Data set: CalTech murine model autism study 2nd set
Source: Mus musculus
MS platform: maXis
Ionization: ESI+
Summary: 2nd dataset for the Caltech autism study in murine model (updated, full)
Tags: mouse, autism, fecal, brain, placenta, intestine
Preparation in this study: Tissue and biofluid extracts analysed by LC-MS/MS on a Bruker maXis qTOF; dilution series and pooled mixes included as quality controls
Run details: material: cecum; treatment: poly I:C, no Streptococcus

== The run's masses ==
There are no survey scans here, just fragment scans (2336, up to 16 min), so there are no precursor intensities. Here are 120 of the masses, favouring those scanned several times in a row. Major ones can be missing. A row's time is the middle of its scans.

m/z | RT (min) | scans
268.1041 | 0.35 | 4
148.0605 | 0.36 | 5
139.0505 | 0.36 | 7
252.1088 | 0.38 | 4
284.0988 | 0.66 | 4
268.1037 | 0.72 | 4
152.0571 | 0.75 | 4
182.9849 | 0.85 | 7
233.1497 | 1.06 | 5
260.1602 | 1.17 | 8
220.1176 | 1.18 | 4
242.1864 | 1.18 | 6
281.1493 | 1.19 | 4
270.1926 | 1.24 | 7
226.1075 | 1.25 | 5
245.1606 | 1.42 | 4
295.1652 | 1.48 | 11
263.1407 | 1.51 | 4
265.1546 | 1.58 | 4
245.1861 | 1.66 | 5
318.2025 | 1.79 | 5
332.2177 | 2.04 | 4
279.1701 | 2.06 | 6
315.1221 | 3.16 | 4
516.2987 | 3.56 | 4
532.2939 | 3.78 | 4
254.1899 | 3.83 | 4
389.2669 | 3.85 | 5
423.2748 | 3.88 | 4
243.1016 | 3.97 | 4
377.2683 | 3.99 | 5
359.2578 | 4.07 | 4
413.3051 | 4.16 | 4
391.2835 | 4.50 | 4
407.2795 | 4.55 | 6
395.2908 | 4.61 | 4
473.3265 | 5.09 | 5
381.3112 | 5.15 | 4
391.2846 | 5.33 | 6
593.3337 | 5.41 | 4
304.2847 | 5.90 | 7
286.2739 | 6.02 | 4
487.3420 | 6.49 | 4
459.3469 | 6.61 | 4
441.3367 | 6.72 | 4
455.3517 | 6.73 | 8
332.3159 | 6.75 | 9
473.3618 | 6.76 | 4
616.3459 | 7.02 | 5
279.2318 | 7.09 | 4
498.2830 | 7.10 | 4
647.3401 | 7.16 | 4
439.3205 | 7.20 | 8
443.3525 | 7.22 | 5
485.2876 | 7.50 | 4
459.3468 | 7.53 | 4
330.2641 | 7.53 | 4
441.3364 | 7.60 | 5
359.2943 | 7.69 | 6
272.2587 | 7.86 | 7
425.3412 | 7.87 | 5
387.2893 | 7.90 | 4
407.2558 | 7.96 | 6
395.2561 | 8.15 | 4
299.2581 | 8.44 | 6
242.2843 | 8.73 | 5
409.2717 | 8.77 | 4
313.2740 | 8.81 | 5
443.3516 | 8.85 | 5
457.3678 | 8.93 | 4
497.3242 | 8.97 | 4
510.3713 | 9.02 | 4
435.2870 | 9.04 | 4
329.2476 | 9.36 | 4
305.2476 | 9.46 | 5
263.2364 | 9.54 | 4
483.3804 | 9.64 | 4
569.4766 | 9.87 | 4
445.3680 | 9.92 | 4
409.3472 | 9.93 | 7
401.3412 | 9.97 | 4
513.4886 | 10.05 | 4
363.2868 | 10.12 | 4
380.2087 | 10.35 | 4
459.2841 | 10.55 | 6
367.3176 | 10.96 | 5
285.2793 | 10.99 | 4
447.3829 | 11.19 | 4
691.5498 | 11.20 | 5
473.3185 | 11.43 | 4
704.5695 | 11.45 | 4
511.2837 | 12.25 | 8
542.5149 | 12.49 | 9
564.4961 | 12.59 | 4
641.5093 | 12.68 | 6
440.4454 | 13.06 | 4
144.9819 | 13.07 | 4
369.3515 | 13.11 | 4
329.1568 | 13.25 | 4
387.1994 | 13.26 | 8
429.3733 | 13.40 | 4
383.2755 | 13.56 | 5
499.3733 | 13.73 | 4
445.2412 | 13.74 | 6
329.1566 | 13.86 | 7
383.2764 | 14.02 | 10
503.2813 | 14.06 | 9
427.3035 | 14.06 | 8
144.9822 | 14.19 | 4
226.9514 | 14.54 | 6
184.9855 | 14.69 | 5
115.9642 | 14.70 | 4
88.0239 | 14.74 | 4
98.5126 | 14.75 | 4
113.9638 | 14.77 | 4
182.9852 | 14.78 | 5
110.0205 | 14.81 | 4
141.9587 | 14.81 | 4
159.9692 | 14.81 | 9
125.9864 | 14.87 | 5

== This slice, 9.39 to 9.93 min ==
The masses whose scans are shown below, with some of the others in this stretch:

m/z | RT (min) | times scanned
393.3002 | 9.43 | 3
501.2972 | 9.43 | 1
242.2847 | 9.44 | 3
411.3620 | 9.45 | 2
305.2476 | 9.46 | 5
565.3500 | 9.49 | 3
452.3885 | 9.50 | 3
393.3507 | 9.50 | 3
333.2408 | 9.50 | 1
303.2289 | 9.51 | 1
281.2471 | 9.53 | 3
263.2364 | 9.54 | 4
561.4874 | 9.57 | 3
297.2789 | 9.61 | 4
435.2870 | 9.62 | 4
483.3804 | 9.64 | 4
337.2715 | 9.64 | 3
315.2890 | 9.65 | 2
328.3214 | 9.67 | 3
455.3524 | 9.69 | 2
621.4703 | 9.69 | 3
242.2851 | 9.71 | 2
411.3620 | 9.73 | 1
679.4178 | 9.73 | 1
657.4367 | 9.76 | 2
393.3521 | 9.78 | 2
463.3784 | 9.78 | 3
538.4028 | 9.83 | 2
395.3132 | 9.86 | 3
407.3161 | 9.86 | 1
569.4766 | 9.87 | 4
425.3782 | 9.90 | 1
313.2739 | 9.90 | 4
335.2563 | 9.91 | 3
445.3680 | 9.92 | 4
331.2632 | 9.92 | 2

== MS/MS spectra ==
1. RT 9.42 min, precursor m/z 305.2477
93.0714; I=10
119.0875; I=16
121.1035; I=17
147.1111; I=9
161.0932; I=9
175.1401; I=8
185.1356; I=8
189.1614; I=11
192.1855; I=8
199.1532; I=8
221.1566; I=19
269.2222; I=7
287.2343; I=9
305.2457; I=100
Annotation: Unassigned.

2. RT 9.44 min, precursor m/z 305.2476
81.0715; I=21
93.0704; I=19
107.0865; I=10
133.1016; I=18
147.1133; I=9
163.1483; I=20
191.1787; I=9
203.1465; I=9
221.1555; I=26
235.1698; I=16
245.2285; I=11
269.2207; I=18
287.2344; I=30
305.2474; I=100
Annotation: Composition C20H33O2+; not identified further.

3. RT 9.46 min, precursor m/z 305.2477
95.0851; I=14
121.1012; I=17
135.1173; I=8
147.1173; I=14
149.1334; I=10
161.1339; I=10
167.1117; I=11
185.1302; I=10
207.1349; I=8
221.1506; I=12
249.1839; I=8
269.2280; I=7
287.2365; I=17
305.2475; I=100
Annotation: Composition C20H33O2+; not identified further.

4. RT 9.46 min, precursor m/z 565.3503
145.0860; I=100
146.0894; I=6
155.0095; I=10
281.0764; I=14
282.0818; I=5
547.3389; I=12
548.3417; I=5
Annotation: Likely formula C28H53O9P ([M+H]+, ion C28H54O9P+). Confidence 0.98. Likely class: Glycerophospholipids.
Assigned peaks:
  547.3389 = C28H52O8P+ (loss of H2O)
  155.0095 = C3H8O5P+
  145.0860 = C7H13O3+

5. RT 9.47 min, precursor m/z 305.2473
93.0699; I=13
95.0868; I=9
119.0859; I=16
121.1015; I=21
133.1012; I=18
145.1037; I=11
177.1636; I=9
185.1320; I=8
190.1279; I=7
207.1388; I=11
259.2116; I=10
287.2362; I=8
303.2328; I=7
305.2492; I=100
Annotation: Composition C20H33O2+; not identified further.

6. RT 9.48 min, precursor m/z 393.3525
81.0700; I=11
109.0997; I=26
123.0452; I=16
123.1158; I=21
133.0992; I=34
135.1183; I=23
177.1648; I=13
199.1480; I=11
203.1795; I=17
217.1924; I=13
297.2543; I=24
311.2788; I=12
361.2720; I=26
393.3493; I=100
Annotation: By mass alone: 81.0700 C6H9+.

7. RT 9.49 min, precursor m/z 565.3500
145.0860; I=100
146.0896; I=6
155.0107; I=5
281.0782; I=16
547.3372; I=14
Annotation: Likely formula C28H53O9P ([M+H]+, ion C28H54O9P+). Confidence 0.98.
Assigned peaks:
  281.0782 = C10H18O7P+
  155.0107 = C3H8O5P+
  145.0860 = C7H13O3+

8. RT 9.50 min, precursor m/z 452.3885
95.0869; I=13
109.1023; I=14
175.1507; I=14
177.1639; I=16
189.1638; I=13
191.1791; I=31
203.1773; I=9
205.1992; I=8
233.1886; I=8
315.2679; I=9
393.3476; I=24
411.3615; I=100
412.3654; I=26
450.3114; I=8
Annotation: Ion formula probably C31H50NO+. This ion alone may not settle the call. Confidence 0.88.
Assigned peaks:
  411.3615 = C29H47O+ (loss of C2H3N)
  315.2679 = C22H35O+ (loss of C9H15N)
  191.1791 = C14H23+
  189.1638 = C14H21+
  177.1639 = C13H21+

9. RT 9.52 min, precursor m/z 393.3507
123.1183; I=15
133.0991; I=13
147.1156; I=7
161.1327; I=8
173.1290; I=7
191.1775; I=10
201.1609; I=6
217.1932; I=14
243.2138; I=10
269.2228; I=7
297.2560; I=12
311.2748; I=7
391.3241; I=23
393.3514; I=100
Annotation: Ion formula probably C29H45+.

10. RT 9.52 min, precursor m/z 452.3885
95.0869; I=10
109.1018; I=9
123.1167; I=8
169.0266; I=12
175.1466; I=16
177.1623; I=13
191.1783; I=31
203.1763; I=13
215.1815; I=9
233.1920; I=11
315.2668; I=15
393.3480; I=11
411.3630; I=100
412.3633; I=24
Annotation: Ion formula probably C31H50NO+. This ion alone may not settle the call.

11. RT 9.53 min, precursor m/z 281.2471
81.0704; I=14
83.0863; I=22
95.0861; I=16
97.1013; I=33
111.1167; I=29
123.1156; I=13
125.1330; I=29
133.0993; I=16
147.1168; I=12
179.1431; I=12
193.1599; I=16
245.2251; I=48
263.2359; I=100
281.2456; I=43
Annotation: Likely formula C18H32O2 ([M+H]+, ion C18H33O2+). Confidence 0.83. Likely class: Fatty Acyls.
Assigned peaks:
  281.2456 = C18H33O2+ precursor
  263.2359 = C18H31O+ (loss of H2O)
  179.1431 = C12H19O+ (loss of C6H14O)
  147.1168 = C11H15+
  125.1330 = C9H17+ (loss of C9H16O2)
  111.1167 = C8H15+ (loss of C10H18O2)
  97.1013 = C7H13+ (loss of C11H20O2)
  95.0861 = C7H11+ (loss of C11H22O2)
  83.0863 = C6H11+ (loss of C12H22O2)
  81.0704 = C6H9+

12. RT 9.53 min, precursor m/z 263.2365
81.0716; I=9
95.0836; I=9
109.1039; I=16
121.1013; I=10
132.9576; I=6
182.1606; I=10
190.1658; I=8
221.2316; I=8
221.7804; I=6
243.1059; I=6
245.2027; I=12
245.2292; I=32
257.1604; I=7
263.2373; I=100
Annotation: Elutes with scan 11, and the two masses fit one molecule, C18H32O2, as [M+H]+ there and [M+H-H2O]+ here. So this ion is probably C18H31O+.

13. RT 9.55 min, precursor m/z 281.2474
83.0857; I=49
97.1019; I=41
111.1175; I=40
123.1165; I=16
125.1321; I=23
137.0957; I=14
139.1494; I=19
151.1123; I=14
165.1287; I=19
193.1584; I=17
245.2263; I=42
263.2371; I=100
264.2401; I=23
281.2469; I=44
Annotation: Likely formula C18H32O2 ([M+H]+, ion C18H33O2+). Confidence 0.83. Likely class: Fatty Acyls.
Assigned peaks:
  281.2469 = C18H33O2+ precursor
  263.2371 = C18H31O+ (loss of H2O)
  245.2263 = C18H29+ (loss of 2 H2O)
  193.1584 = C13H21O+ (loss of C5H12O)
  151.1123 = C10H15O+ (loss of C8H18O)
  137.0957 = C9H13O+ (loss of C9H20O)
  125.1321 = C9H17+ (loss of C9H16O2)
  123.1165 = C9H15+ (loss of C9H18O2)
  111.1175 = C8H15+ (loss of C10H18O2)
  97.1019 = C7H13+ (loss of C11H20O2)
  83.0857 = C6H11+ (loss of C12H22O2)

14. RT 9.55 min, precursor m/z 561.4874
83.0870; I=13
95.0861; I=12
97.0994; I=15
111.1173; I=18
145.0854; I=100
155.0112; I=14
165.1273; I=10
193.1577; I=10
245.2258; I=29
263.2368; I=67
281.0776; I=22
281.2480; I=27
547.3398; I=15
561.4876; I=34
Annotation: Appears at about the same time as scan 11, and the two masses fit one molecule, C18H32O2, as [M+H]+ there and [2M+H]+ here. So this ion is probably C36H65O4+.
Assigned peaks:
  561.4876 = C36H65O4+ precursor
  281.2480 = C18H33O2+
  263.2368 = C18H31O+
  245.2258 = C18H29+
  165.1273 = C11H17O+
  145.0854 = C7H13O3+
  111.1173 = C8H15+
  95.0861 = C7H11+

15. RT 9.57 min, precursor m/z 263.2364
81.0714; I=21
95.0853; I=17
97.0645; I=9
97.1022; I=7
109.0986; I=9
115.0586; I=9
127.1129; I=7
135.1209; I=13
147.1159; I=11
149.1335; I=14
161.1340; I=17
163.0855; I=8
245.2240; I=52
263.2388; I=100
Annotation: Appears at about the same time as scan 11, and the two masses fit one molecule, C18H32O2, as [M+H]+ there and [M+H-H2O]+ here. Going by this scan only: By mass alone: 95.0853 C7H11+.

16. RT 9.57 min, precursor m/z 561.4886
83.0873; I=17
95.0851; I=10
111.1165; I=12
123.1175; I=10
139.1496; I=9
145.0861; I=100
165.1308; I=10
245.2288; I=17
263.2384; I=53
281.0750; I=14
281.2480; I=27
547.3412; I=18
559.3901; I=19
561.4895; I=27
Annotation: Appears at about the same time as scan 11, and the two masses fit one molecule, C18H32O2, as [M+H]+ there and [2M+H]+ here. So this ion is probably C36H65O4+.

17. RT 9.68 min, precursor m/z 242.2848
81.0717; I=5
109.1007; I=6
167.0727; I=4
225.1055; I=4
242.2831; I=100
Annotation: Ion formula probably C16H36N+.

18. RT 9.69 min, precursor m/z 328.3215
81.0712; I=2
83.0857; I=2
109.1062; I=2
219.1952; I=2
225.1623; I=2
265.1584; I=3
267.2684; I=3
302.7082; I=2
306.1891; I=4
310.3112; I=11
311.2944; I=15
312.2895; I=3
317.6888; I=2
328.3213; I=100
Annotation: [M+H]+ of C20H41NO2; a weak lead is NAE 18:0, CCCCCCCCCCCCCCCCCC(=O)NCCO or something close to it. Confidence 0.58.
Assigned peaks:
  328.3213 = C20H42NO2+ precursor
  312.2895 = C19H38NO2+ (loss of CH4)
  311.2944 = C20H39O2+ (loss of NH3)
  310.3112 = C20H40NO+ (loss of H2O)
  267.2684 = C18H35O+ (loss of C2H7NO)
  83.0857 = C6H11+

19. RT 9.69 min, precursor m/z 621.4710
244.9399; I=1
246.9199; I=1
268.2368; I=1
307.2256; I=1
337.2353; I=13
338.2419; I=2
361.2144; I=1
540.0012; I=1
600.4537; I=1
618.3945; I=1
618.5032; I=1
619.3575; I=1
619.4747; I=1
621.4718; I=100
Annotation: Ion formula probably C35H66NaO7+.
Assigned peaks:
  621.4718 = C35H66NaO7+ precursor
  337.2353 = C18H34NaO4+

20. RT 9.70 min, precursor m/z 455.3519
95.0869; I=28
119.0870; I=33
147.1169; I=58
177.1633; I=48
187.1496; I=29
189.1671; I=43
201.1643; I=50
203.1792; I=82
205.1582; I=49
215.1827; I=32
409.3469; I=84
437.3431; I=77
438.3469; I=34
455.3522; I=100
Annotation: Composition C30H47O3+; not identified further. Confidence 1.00.
Assigned peaks:
  455.3522 = C30H47O3+ precursor
  437.3431 = C30H45O2+ (loss of H2O)
  409.3469 = C29H45O+ (loss of CH2O2)
  205.1582 = C14H21O+
  203.1792 = C15H23+
  201.1643 = C15H21+
  177.1633 = C13H21+
  147.1169 = C11H15+

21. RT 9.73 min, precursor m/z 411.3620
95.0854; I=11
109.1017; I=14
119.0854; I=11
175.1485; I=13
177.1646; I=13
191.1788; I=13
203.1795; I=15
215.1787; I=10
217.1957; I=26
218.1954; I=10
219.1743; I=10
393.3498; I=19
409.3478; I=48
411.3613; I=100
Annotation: Likely formula C29H46O ([M+H]+, ion C29H47O+). Confidence 0.78.
Assigned peaks:
  411.3613 = C29H47O+ precursor
  219.1743 = C15H23O+ (loss of C14H24)
  217.1957 = C16H25+ (loss of C13H22O)
  215.1787 = C16H23+ (loss of C13H24O)
  203.1795 = C15H23+
  191.1788 = C14H23+
  177.1646 = C13H21+
  175.1485 = C13H19+
  119.0854 = C9H11+
  109.1017 = C8H13+
  95.0854 = C7H11+
Structure candidates for C29H46O [M+H]+, most likely first:
  CC1(C)CCC2=C(C1)C1CCC3C4(C)CCC(=O)C(C)(C)C4CCC3(C)C1(C)CC2 (22%)
  C=C(C)C1CCC2(C)CCC3(C)C(CCC4C5(C)CC(=O)C(C)(C)C5CCC43C)C12 (5%)
  none of these (73%)

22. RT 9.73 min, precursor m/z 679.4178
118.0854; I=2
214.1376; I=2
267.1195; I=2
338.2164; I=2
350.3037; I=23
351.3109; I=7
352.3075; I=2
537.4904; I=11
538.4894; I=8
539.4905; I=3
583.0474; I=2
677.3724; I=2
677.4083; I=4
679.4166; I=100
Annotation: Composition C39H60NaO8+; not identified further. This ion alone may not settle the call.

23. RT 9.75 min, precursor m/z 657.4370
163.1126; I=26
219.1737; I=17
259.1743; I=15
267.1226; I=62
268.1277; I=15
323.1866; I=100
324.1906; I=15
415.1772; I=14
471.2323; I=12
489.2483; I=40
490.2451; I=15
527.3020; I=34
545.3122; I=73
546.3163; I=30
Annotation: [M+H]+ of C39H60O8; a weak lead is CC(C)(C)c1cc(CCC(=O)OCC(CO)(CO)COC(=O)CCc2cc(C(C)(C)C)c(O)c(C(C)(C)C)c2)cc(C(C)(C)C)c1O or something close to it. Confidence 0.52. Likely class: Benzene and substituted derivatives.
Assigned peaks:
  545.3122 = C31H45O8+ (loss of C8H16)
  527.3020 = C31H43O7+ (loss of C8H18O)
  489.2483 = C27H37O8+ (loss of C12H24)
  323.1866 = C18H27O5+
  267.1226 = C14H19O5+
  219.1737 = C15H23O+
  163.1126 = C11H15O+
Structure candidates for C39H60O8 [M+H]+, most likely first:
  CC(C)(C)c1cc(CCC(=O)OCC(CO)(CO)COC(=O)CCc2cc(C(C)(C)C)c(O)c(C(C)(C)C)c2)cc(C(C)(C)C)c1O (35%)
  CC(C)(C)c1cc(CCC(=O)OCC(C)(COC(=O)CCc2cc(C(C)(C)C)c(O)c(C(C)(C)C)c2)C(O)O)cc(C(C)(C)C)c1O (4%)
  none of these (61%)

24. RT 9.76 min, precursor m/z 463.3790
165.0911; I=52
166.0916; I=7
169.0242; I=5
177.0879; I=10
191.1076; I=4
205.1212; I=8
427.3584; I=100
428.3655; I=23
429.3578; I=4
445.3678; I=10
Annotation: [M+H]+ of C29H50O4; a weak lead is Cc1c(C)c2c(c(C)c1O)CCC(C)(CCCC(C)CCCC(C)(O)CCCC(C)(C)O)O2 or something close to it. Confidence 0.51. Likely class: Prenol lipids.
Assigned peaks:
  445.3678 = C29H49O3+ (loss of H2O)
  428.3655 = C29H48O2+•
  427.3584 = C29H47O2+ (loss of 2 H2O)
  191.1076 = C12H15O2+
  165.0911 = C10H13O2+
Structure candidates for C29H50O4 [M+H]+, most likely first:
  Cc1c(C)c2c(c(C)c1O)CCC(C)(CCCC(C)CCCC(C)(O)CCCC(C)(C)O)O2 (37%)
  CC1=C(C)C(=O)C(CCC(C)(O)CCCC(C)CCCC(C)CCCC(C)(C)O)=C(C)C1=O (10%)
  Cc1c(C)c2c(c(C)c1O)CCC(C)(CCCC(C)CC(O)CC(C)CCCC(C)(C)O)O2 (9%)
  Cc1c(C)c2c(c(C)c1O)CC(O)C(C)(CCCC(C)CCCC(C)CCCC(C)CO)O2 (in silico) (4%)
  none of these (40%)

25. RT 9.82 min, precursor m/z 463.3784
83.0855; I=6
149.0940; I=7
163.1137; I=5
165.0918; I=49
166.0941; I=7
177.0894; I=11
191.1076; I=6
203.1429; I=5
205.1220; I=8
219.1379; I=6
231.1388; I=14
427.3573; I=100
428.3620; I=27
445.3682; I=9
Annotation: [M+H]+ of C29H50O4; a weak lead is Cc1c(C)c2c(c(C)c1O)CCC(C)(CCCC(C)CCCC(C)(O)CCCC(C)(C)O)O2 or something close to it. Confidence 0.51.
Assigned peaks:
  445.3682 = C29H49O3+ (loss of H2O)
  427.3573 = C29H47O2+ (loss of 2 H2O)
  231.1388 = C15H19O2+
  219.1379 = C14H19O2+
  205.1220 = C13H17O2+
  203.1429 = C14H19O+
  191.1076 = C12H15O2+
  165.0918 = C10H13O2+
  83.0855 = C6H11+
Structure candidates for C29H50O4 [M+H]+, most likely first:
  Cc1c(C)c2c(c(C)c1O)CCC(C)(CCCC(C)CCCC(C)(O)CCCC(C)(C)O)O2 (37%)
  CC1=C(C)C(=O)C(CCC(C)(O)CCCC(C)CCCC(C)CCCC(C)(C)O)=C(C)C1=O (10%)
  Cc1c(C)c2c(c(C)c1O)CCC(C)(CCCC(C)CC(O)CC(C)CCCC(C)(C)O)O2 (9%)
  Cc1c(C)c2c(c(C)c1O)CC(O)C(C)(CCCC(C)CCCC(C)CCCC(C)CO)O2 (in silico) (4%)
  none of these (40%)

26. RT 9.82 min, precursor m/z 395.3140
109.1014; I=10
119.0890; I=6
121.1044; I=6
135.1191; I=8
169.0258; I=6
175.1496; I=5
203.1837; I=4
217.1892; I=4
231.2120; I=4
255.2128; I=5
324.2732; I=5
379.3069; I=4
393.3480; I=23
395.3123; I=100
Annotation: By mass alone: 109.1014 C8H13+.

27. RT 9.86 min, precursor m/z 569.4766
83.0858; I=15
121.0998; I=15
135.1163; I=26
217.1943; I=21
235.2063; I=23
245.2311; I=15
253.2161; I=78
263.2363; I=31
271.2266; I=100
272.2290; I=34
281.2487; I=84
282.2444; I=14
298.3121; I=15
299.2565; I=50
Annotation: Ion formula probably C34H65O6+. Confidence 0.69.
Assigned peaks:
  281.2487 = C18H33O2+
  271.2266 = C16H31O3+
  263.2363 = C18H31O+
  253.2161 = C16H29O2+
  235.2063 = C16H27O+
  217.1943 = C16H25+
  135.1163 = C10H15+
  83.0858 = C6H11+

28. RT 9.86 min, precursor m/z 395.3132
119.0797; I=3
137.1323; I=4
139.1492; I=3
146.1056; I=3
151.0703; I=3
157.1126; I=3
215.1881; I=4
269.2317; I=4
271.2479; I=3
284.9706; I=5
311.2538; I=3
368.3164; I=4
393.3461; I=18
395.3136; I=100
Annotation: By mass alone: 137.1323 C10H17+.

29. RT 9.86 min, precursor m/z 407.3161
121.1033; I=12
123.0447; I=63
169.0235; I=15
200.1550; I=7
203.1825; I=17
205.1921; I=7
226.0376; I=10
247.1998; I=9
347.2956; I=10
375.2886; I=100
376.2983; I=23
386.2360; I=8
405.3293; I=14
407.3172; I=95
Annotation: Ion formula probably C25H43O4+. Confidence 0.85.
Assigned peaks:
  407.3172 = C25H43O4+ precursor
  376.2983 = C24H40O3+•
  375.2886 = C24H39O3+ (loss of CH4O)
  347.2956 = C23H39O2+ (loss of C2H4O2)
  123.0447 = C7H7O2+

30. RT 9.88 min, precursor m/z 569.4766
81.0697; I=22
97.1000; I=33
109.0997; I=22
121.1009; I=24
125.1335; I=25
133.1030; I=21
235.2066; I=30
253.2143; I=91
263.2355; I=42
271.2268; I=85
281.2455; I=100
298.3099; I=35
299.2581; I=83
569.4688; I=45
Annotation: By mass alone: 121.1009 C9H13+, 81.0697 C6H9+.

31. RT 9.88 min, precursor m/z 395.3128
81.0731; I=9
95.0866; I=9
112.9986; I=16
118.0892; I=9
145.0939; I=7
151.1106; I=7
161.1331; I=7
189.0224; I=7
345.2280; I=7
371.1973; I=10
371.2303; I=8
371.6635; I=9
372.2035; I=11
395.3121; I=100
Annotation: By mass alone: 161.1331 C12H17+.

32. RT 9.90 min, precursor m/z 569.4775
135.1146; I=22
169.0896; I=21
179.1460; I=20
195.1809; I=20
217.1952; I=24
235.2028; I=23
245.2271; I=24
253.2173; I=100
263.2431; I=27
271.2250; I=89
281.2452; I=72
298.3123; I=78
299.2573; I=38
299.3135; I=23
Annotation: Ion formula probably C34H65O6+.

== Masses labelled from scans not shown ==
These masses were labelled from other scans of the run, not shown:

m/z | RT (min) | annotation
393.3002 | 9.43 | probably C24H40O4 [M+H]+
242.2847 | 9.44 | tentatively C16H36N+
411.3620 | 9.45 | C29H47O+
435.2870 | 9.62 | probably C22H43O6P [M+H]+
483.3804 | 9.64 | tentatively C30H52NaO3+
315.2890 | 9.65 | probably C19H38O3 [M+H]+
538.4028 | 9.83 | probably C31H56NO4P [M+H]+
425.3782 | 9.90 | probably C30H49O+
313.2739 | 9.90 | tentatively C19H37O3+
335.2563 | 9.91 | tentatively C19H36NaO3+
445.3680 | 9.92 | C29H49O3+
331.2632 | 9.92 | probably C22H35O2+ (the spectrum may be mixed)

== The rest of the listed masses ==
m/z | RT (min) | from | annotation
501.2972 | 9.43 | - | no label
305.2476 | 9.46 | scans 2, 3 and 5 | probably C20H33O2+
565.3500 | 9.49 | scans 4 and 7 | probably C28H53O9P [M+H]+
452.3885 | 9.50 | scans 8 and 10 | tentatively C31H50NO+
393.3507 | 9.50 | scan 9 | tentatively C29H45+
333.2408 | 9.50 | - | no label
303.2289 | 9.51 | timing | probably [M+Na]+ of the molecule that gives 281.2471 (C18H32O2)
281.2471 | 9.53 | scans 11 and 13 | probably C18H32O2 [M+H]+
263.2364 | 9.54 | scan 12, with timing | probably [M+H-H2O]+ of the molecule that gives 281.2471 (C18H32O2)
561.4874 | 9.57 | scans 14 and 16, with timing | probably [2M+H]+ of the molecule that gives 281.2471 (C18H32O2)
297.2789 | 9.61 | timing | probably [M+H-H2O]+ of the molecule that gives 315.2890 (C19H38O3)
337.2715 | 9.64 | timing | probably [M+Na]+ of the molecule that gives 315.2890 (C19H38O3)
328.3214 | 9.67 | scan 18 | tentatively NAE 18:0 or an isomer, C20H41NO2 [M+H]+
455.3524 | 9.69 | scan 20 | C30H47O3+
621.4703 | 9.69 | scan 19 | tentatively C35H66NaO7+
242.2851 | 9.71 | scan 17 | tentatively C16H36N+
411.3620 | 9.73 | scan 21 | probably C29H46O [M+H]+
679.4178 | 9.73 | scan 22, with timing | probably [M+Na]+ of the molecule that gives 657.4367 (C39H60O8), usually a lab contaminant
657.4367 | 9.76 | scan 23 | tentatively CC(C)(C)c1cc(CCC(=O)OCC(CO)(CO)COC(=O)CCc2cc(C(C)(C)C)c(O)c(C(C)(C)C)c2)cc(C(C)(C)C)c1O or an isomer, C39H60O8 [M+H]+, usually a lab contaminant
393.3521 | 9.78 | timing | probably [M+H-H2O]+ of the molecule that gives 411.3620 (C29H46O)
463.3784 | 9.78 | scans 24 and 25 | tentatively Cc1c(C)c2c(c(C)c1O)CCC(C)(CCCC(C)CCCC(C)(O)CCCC(C)(C)O)O2 or an isomer, C29H50O4 [M+H]+
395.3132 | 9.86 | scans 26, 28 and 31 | no label
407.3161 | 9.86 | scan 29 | tentatively C25H43O4+
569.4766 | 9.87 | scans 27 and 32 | tentatively C34H65O6+

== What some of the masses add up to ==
- At 9.53 min, 4 masses probably come from one molecule, C18H32O2: 281.2471 [M+H]+, 303.2289 [M+Na]+, 263.2364 [M+H-H2O]+ and 561.4874 [2M+H]+.
- At 9.65 min, 3 masses probably come from one molecule, C19H38O3: 315.2890 [M+H]+, 337.2715 [M+Na]+ and 297.2789 [M+H-H2O]+.
- At 9.73 min, 2 masses probably come from one molecule, C29H46O: 411.3620 [M+H]+ and 393.3521 [M+H-H2O]+.
- At 9.76 min, 2 masses probably come from one molecule, tentatively CC(C)(C)c1cc(CCC(=O)OCC(CO)(CO)COC(=O)CCc2cc(C(C)(C)C)c(O)c(C(C)(C)C)c2)cc(C(C)(C)C)c1O or an isomer (C39H60O8), usually a lab contaminant: 657.4367 [M+H]+ and 679.4178 [M+Na]+.